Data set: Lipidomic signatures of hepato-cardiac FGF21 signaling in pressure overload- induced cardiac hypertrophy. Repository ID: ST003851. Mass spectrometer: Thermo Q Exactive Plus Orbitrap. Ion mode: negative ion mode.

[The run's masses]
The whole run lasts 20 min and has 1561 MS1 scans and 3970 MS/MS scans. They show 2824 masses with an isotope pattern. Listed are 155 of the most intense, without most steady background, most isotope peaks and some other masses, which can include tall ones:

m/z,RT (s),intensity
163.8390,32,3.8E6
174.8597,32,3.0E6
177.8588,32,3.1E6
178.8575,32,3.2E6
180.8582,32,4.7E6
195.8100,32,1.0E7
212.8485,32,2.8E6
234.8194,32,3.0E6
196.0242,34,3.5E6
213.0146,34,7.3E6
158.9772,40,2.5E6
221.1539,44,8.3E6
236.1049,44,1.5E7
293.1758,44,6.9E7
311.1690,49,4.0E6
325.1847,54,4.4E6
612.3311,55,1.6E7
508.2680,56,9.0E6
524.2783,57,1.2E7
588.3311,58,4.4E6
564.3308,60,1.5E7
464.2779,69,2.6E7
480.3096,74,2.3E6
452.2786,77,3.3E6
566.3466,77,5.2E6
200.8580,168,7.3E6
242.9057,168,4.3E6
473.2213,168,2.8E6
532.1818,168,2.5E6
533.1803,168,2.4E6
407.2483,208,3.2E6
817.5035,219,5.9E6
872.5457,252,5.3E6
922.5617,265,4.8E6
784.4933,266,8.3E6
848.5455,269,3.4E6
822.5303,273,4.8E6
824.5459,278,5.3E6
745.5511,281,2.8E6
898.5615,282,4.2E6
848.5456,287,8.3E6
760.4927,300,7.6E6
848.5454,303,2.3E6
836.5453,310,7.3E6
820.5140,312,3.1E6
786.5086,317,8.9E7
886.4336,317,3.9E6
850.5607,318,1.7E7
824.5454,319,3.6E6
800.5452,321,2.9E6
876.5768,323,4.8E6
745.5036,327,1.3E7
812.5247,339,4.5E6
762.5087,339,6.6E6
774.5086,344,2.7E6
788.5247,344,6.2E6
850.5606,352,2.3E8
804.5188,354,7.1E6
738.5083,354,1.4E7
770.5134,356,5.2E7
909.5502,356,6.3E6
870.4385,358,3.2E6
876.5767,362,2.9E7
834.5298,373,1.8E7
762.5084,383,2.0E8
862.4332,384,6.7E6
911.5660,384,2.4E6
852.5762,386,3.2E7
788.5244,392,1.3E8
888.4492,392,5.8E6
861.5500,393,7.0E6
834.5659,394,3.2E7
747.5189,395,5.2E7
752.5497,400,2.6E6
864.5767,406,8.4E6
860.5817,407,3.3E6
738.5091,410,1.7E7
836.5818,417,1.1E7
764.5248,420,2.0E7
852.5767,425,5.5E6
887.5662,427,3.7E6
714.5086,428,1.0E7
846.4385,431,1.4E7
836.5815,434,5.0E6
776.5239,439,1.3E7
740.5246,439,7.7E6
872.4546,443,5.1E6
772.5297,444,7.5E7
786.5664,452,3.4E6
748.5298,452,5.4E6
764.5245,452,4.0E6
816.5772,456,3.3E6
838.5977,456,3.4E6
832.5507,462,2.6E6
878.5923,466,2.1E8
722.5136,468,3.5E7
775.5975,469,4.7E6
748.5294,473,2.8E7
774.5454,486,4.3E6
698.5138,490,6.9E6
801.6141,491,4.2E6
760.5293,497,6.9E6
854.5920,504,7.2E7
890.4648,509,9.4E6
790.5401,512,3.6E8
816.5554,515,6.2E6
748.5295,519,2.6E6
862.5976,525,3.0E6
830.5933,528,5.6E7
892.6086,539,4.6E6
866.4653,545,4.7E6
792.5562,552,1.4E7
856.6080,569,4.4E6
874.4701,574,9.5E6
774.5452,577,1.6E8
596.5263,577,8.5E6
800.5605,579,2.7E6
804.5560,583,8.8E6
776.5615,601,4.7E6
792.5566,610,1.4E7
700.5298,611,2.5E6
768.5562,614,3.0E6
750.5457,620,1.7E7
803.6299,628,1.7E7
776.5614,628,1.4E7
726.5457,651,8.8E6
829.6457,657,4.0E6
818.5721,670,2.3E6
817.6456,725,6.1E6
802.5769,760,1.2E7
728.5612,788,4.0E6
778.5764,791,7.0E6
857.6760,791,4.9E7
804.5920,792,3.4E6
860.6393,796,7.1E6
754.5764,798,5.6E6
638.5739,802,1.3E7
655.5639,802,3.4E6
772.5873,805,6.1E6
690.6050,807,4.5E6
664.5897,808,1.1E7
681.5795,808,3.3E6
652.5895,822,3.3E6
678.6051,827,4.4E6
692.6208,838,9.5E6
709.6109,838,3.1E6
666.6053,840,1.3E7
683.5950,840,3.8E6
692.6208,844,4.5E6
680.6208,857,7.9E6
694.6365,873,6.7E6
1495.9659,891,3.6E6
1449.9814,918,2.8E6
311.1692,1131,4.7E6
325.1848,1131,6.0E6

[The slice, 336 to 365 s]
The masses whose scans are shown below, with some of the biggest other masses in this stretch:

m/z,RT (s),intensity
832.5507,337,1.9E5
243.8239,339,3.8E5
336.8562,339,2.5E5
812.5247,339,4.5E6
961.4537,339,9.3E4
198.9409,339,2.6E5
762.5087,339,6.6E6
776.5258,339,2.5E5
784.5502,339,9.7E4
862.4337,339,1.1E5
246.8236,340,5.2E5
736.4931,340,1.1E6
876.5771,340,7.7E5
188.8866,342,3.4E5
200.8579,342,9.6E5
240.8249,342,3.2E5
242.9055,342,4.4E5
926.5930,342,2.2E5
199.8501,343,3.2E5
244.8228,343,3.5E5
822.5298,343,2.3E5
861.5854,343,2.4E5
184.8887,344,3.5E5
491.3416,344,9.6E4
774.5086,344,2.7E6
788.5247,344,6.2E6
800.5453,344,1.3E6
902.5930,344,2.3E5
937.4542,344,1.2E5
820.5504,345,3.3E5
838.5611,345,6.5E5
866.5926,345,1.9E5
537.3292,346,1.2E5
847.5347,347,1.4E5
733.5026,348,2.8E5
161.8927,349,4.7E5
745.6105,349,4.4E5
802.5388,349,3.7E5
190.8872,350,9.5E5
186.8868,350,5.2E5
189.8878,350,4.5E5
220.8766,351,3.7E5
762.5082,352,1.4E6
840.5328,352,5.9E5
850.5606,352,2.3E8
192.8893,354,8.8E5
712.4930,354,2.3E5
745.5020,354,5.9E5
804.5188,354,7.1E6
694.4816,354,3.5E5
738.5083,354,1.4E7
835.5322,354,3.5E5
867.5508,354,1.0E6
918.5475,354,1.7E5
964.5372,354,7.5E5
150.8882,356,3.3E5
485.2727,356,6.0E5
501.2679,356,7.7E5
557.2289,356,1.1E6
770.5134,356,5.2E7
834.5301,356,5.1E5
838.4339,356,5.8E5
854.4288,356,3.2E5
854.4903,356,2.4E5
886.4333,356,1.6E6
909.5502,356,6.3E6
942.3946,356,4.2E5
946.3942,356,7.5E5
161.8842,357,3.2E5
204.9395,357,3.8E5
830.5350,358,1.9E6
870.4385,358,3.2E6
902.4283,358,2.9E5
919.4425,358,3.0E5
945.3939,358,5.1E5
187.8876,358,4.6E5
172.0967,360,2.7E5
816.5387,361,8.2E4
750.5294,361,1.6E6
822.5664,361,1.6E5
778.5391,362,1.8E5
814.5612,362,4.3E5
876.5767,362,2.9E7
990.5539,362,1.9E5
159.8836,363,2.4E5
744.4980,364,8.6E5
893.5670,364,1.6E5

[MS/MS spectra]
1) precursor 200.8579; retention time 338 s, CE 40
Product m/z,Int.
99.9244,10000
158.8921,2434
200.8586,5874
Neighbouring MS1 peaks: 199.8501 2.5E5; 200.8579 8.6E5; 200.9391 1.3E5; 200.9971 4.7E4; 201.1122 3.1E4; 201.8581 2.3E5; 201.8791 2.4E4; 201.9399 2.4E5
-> Reads as inorganic or metal-containing ion.

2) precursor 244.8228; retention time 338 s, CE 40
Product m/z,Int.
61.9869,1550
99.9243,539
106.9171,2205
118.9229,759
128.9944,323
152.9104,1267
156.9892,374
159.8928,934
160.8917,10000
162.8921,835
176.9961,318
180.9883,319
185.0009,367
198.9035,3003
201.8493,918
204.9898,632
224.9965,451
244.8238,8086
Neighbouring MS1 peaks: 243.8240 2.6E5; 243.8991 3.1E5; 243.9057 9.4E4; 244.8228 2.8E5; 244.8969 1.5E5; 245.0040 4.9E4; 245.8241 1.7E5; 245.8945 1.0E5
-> Reads as inorganic or metal-containing ion. The spectrum may be mixed.

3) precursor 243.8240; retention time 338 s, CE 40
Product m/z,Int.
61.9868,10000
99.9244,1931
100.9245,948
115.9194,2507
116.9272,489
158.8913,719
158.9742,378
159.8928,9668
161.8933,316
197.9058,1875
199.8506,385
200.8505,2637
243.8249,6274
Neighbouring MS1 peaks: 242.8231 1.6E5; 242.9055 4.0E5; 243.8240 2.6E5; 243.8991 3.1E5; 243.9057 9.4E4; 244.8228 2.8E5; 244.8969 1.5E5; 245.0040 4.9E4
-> Reads as inorganic or metal-containing ion. The spectrum may be mixed.

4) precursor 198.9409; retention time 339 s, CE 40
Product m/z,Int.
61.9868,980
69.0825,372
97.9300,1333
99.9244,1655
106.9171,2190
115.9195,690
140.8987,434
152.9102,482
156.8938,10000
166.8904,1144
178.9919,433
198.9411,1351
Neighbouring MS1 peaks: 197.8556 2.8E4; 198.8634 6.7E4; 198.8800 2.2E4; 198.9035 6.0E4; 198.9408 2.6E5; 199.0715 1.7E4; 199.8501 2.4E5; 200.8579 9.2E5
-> Reads as inorganic or metal-containing ion.

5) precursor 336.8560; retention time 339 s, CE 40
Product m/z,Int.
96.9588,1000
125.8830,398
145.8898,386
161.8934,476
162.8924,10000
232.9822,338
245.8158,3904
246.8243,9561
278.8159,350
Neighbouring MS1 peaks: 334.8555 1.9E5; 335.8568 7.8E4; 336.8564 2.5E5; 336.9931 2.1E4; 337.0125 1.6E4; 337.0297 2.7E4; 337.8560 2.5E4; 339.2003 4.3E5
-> Reads as inorganic or metal-containing ion.

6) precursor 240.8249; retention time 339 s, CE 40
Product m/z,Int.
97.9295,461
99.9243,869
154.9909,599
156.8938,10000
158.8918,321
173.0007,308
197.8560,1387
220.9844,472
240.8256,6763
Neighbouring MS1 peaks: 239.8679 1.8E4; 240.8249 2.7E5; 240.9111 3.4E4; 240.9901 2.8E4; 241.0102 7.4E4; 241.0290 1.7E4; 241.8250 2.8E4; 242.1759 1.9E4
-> Reads as inorganic or metal-containing ion.

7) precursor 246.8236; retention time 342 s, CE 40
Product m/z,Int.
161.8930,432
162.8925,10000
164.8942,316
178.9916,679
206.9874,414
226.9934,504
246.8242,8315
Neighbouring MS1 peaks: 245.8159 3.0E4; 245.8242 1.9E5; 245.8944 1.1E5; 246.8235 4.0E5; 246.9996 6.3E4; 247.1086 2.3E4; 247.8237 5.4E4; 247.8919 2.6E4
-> Reads as inorganic or metal-containing ion.

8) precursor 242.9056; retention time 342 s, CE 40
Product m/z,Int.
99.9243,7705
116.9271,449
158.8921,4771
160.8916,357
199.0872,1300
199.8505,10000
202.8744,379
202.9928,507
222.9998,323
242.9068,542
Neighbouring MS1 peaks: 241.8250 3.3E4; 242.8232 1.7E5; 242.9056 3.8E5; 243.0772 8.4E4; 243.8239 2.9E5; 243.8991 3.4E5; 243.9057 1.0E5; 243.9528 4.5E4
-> Reads as inorganic or metal-containing ion. The spectrum may be mixed.

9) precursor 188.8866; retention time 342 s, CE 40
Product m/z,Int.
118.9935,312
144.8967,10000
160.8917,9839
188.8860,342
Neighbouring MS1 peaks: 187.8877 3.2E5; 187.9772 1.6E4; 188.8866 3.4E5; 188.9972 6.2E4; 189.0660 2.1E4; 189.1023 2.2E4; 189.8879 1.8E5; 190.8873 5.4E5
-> Reads as inorganic or metal-containing ion.

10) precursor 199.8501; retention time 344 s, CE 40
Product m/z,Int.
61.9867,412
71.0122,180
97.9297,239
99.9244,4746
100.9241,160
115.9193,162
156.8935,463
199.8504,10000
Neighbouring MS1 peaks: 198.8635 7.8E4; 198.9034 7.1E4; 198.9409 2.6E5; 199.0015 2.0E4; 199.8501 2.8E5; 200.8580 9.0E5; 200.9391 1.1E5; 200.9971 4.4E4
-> Reads as inorganic or metal-containing ion.

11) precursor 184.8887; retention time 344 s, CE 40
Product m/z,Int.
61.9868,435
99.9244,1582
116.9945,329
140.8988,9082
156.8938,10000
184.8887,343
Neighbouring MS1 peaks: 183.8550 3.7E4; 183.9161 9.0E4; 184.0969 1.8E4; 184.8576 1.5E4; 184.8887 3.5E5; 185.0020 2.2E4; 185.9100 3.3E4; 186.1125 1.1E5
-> Reads as inorganic or metal-containing ion.

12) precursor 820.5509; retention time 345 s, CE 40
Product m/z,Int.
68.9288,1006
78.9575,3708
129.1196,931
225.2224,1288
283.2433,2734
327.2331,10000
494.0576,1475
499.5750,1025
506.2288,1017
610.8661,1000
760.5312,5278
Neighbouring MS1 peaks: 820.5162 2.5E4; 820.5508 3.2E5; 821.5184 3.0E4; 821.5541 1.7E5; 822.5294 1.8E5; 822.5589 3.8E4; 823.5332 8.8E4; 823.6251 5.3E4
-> Likely formula C45H78NO7P ([M+HCOO]-, ion C46H79NO9P-).

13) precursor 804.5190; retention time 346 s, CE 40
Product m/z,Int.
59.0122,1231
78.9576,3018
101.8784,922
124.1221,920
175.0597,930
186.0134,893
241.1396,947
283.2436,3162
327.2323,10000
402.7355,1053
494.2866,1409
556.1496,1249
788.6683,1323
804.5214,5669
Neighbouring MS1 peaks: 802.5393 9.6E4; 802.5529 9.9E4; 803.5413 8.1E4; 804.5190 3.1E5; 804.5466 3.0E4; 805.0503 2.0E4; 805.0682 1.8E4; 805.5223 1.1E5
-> A weak lead: PE O-38:8, C43H72NO7P, [M+CH3COO]-. This ion alone may not settle the call.
Assigned peaks: 283.2436 C21H31-; 327.2323 C22H31O2-; 804.5214 C45H75NO9P- (precursor)

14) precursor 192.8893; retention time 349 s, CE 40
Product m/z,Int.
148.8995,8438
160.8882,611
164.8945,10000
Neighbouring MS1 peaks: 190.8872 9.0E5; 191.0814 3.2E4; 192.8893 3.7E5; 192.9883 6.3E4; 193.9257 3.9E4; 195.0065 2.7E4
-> Reads as inorganic or metal-containing ion.

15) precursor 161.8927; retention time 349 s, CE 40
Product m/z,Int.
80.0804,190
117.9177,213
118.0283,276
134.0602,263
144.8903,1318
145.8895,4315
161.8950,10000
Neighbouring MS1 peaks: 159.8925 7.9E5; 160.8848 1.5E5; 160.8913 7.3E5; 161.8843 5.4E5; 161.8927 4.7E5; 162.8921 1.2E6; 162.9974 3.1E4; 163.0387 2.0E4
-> Reads as inorganic or metal-containing ion. The spectrum may be mixed.

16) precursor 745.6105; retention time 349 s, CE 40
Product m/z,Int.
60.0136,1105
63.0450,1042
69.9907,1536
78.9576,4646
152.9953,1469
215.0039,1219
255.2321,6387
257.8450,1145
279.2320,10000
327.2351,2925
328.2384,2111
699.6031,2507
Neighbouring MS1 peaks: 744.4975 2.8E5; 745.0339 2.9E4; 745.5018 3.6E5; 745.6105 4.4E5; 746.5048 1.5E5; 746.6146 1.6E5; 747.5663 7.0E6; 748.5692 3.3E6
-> Mass differences fit CH2O2 to 699.6031.

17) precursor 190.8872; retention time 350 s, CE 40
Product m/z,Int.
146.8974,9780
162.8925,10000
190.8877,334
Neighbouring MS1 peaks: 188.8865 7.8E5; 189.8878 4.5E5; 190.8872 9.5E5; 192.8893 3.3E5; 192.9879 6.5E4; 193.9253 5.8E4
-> Reads as inorganic or metal-containing ion.

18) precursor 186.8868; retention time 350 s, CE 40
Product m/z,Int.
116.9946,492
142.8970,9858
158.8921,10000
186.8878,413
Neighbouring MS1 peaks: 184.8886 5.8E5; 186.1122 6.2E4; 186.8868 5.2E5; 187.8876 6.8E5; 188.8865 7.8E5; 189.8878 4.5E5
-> Reads as inorganic or metal-containing ion.

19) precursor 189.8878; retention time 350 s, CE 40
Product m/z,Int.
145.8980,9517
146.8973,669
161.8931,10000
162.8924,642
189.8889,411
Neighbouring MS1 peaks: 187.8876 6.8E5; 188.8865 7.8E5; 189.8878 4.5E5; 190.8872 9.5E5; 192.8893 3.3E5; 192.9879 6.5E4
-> Reads as inorganic or metal-containing ion.

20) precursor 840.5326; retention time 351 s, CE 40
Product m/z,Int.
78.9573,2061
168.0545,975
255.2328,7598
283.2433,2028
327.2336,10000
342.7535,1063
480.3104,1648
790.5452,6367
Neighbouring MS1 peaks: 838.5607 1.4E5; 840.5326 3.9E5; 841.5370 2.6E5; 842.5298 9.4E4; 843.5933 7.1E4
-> Best ion formula, uncertain: C46H80ClNO8P-.
Assigned peaks: 255.2328 C16H31O2-; 283.2433 C21H31-; 327.2336 C22H31O2-

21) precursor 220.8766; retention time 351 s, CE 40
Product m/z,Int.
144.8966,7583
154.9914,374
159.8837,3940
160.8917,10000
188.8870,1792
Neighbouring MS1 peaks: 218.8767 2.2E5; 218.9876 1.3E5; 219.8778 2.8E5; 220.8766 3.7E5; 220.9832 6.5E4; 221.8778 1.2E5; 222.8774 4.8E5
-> Reads as inorganic or metal-containing ion.

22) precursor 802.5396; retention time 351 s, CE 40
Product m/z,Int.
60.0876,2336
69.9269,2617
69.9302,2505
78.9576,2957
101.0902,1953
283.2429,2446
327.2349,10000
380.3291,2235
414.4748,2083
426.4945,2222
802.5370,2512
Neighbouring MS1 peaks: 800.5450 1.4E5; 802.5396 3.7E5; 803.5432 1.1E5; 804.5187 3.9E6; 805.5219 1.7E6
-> Best ion formula, uncertain: C46H77NO8P-.

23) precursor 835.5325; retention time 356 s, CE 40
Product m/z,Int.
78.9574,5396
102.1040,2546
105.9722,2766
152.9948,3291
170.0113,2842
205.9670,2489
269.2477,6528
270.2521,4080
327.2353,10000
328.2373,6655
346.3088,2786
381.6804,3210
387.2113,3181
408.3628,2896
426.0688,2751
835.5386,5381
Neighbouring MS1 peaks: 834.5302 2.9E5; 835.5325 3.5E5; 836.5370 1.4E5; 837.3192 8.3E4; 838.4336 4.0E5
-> Best ion formula, uncertain: C46H77NO10P-. What was isolated is the M+1 isotope of that ion.

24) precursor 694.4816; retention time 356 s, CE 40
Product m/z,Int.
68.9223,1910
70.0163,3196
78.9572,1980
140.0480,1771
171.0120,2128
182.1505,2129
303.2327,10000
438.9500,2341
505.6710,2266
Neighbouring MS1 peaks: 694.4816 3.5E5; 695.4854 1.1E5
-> Best ion formula, uncertain: C39H69NO7P-. Some main peaks are unassigned, so the spectrum may be mixed.

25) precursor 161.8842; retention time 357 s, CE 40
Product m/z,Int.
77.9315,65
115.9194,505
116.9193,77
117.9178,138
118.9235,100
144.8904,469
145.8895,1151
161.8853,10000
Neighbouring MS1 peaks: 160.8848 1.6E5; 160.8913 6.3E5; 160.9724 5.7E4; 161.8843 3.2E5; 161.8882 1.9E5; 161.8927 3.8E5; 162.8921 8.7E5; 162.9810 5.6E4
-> Reads as inorganic or metal-containing ion. The spectrum may be mixed.

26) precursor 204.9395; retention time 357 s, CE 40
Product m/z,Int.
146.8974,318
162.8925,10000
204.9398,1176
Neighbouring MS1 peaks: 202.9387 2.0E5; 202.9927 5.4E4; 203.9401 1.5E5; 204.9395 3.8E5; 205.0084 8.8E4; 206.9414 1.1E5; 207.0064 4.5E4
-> Reads as inorganic or metal-containing ion.

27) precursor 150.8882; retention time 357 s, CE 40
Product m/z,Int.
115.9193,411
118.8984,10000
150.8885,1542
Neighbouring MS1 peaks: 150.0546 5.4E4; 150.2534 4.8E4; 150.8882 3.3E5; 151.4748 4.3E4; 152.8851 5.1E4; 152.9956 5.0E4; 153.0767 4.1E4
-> Reads as inorganic or metal-containing ion. This scan alone may not settle the call.

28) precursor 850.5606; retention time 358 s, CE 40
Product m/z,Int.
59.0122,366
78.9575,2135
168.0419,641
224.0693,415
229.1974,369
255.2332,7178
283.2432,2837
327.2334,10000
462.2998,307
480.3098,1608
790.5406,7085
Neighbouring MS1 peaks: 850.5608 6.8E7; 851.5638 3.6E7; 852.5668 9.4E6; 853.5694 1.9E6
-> Comes out with scan 20, and the two masses fit one molecule, C46H80NO8P, as [M+Cl]- there and [M+HCOO]- here. Level 3: PC 16:0_22:6 | C46H80NO8P | [M+HCOO]-.
Assigned peaks: 224.0693 C7H15NO5P-; 255.2332 C16H31O2-; 283.2432 C21H31-; 327.2334 C22H31O2-; 480.3098 C23H47NO7P-; 790.5406 C45H77NO8P- loss of C2H4O2

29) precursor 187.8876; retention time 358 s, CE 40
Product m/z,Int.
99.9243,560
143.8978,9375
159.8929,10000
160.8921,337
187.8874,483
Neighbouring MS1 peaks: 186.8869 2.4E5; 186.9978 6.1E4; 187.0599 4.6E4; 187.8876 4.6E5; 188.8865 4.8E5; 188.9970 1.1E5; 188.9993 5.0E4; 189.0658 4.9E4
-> Reads as inorganic or metal-containing ion.

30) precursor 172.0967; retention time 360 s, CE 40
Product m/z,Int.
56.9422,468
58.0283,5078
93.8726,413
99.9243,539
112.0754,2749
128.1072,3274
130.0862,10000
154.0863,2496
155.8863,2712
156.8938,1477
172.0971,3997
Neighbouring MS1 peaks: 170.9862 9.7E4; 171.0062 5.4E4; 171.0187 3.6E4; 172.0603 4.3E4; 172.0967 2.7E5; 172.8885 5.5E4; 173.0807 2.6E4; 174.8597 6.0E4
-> Composition C8H14NO3-; not identified further.

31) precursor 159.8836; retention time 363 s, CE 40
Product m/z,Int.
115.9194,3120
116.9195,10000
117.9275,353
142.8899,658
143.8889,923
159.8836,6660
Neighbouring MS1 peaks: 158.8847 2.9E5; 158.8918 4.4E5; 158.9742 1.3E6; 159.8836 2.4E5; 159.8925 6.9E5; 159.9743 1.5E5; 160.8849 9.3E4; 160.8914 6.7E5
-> Reads as inorganic or metal-containing ion. The spectrum may be mixed.

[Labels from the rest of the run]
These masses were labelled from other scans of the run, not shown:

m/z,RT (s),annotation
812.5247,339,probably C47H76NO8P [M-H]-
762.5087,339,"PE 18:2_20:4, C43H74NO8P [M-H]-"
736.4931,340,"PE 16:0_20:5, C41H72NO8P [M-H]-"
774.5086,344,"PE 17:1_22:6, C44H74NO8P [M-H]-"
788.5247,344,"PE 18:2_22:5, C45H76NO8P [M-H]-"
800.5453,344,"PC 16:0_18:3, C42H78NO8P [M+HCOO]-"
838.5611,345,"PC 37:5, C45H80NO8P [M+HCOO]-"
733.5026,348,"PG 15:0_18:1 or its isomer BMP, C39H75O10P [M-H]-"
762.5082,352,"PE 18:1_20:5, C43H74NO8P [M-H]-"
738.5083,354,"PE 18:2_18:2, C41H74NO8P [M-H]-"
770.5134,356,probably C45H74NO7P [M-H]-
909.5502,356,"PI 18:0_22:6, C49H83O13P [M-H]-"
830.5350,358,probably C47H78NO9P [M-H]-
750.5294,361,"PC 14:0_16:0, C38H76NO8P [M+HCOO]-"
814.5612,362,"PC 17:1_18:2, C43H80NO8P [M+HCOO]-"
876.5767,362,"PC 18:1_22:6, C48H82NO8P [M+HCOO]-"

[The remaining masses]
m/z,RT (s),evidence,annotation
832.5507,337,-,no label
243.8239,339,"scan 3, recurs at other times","probably an inorganic or metal-containing ion (perhaps background, or a peak's tail)"
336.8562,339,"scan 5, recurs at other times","probably an inorganic or metal-containing ion (perhaps background, or a peak's tail)"
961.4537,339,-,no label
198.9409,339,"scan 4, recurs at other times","probably an inorganic or metal-containing ion (perhaps background, or a peak's tail)"
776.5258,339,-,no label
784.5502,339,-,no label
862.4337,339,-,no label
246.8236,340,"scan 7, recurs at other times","probably an inorganic or metal-containing ion (perhaps background, or a peak's tail)"
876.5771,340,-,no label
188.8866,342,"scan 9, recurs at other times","probably an inorganic or metal-containing ion (perhaps background, or a peak's tail)"
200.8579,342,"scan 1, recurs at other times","probably an inorganic or metal-containing ion (perhaps background, or a peak's tail)"
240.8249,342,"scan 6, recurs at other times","probably an inorganic or metal-containing ion (perhaps background, or a peak's tail)"
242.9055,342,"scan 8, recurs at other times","probably an inorganic or metal-containing ion (perhaps background, or a peak's tail)"
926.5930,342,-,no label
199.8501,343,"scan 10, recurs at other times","probably an inorganic or metal-containing ion (perhaps background, or a peak's tail)"
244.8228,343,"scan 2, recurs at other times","probably an inorganic or metal-containing ion (perhaps background, or a peak's tail)"
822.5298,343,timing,probably [M-H+HCOONa]- of the molecule that gives 800.5453 (PC 16:0_18:3)
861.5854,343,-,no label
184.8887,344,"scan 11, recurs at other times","probably an inorganic or metal-containing ion (perhaps background, or a peak's tail)"
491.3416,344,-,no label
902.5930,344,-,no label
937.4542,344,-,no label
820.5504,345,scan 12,probably C45H78NO7P [M+HCOO]-
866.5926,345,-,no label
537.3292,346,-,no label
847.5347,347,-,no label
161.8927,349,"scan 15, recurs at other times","probably an inorganic or metal-containing ion (perhaps background, or a peak's tail)"
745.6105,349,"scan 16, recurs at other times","no label (perhaps background, or a peak's tail)"
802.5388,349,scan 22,tentatively C46H77NO8P-
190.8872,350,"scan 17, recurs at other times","probably an inorganic or metal-containing ion (perhaps background, or a peak's tail)"
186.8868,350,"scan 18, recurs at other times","probably an inorganic or metal-containing ion (perhaps background, or a peak's tail)"
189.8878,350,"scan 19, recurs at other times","probably an inorganic or metal-containing ion (perhaps background, or a peak's tail)"
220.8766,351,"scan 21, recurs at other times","probably an inorganic or metal-containing ion (perhaps background, or a peak's tail)"
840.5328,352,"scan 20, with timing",probably [M+Cl]- of the molecule that gives 850.5606 (PC 16:0_22:6)
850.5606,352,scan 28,"PC 16:0_22:6, C46H80NO8P [M+HCOO]-"
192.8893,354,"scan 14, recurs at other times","probably an inorganic or metal-containing ion (perhaps background, or a peak's tail)"
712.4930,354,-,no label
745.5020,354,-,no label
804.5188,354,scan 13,"tentatively PE O-38:8, C43H72NO7P [M+CH3COO]-"
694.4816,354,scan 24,tentatively C39H69NO7P- (the spectrum may be mixed)
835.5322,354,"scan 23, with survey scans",probably an isotope peak of 834.5301
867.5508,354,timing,probably [M+NO3]- of the molecule that gives 850.5606 (PC 16:0_22:6)
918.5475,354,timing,probably [M+HCOO+HCOONa]- of the molecule that gives 850.5606 (PC 16:0_22:6)
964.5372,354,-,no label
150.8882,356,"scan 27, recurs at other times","probably an inorganic or metal-containing ion (perhaps background, or a peak's tail)"
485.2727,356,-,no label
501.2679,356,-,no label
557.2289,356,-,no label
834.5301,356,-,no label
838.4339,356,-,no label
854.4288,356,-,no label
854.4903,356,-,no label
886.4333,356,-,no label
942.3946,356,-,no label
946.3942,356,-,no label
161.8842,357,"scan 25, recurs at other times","probably an inorganic or metal-containing ion (perhaps background, or a peak's tail)"
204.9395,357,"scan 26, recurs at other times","probably an inorganic or metal-containing ion (perhaps background, or a peak's tail)"
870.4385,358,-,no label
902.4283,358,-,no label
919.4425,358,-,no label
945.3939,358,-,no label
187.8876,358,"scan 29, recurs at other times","probably an inorganic or metal-containing ion (perhaps background, or a peak's tail)"
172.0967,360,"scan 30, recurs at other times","probably C8H14NO3- (perhaps background, or a peak's tail)"
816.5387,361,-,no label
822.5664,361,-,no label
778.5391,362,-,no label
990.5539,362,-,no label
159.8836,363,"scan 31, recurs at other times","probably an inorganic or metal-containing ion (perhaps background, or a peak's tail)"
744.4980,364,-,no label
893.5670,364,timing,probably [M+NO3]- of the molecule that gives 876.5767 (PC 18:1_22:6)

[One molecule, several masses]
- At 344 s, 2 masses probably come from one molecule, PC 16:0_18:3 (C42H78NO8P): 800.5453 [M+HCOO]- and 822.5298 [M-H+HCOONa]-.
- At 352 s, 4 masses probably come from one molecule, PC 16:0_22:6 (C46H80NO8P): 850.5606 [M+HCOO]-, 840.5328 [M+Cl]-, 867.5508 [M+NO3]- and 918.5475 [M+HCOO+HCOONa]-.
- At 362 s, 2 masses probably come from one molecule, PC 18:1_22:6 (C48H82NO8P): 876.5767 [M+HCOO]- and 893.5670 [M+NO3]-.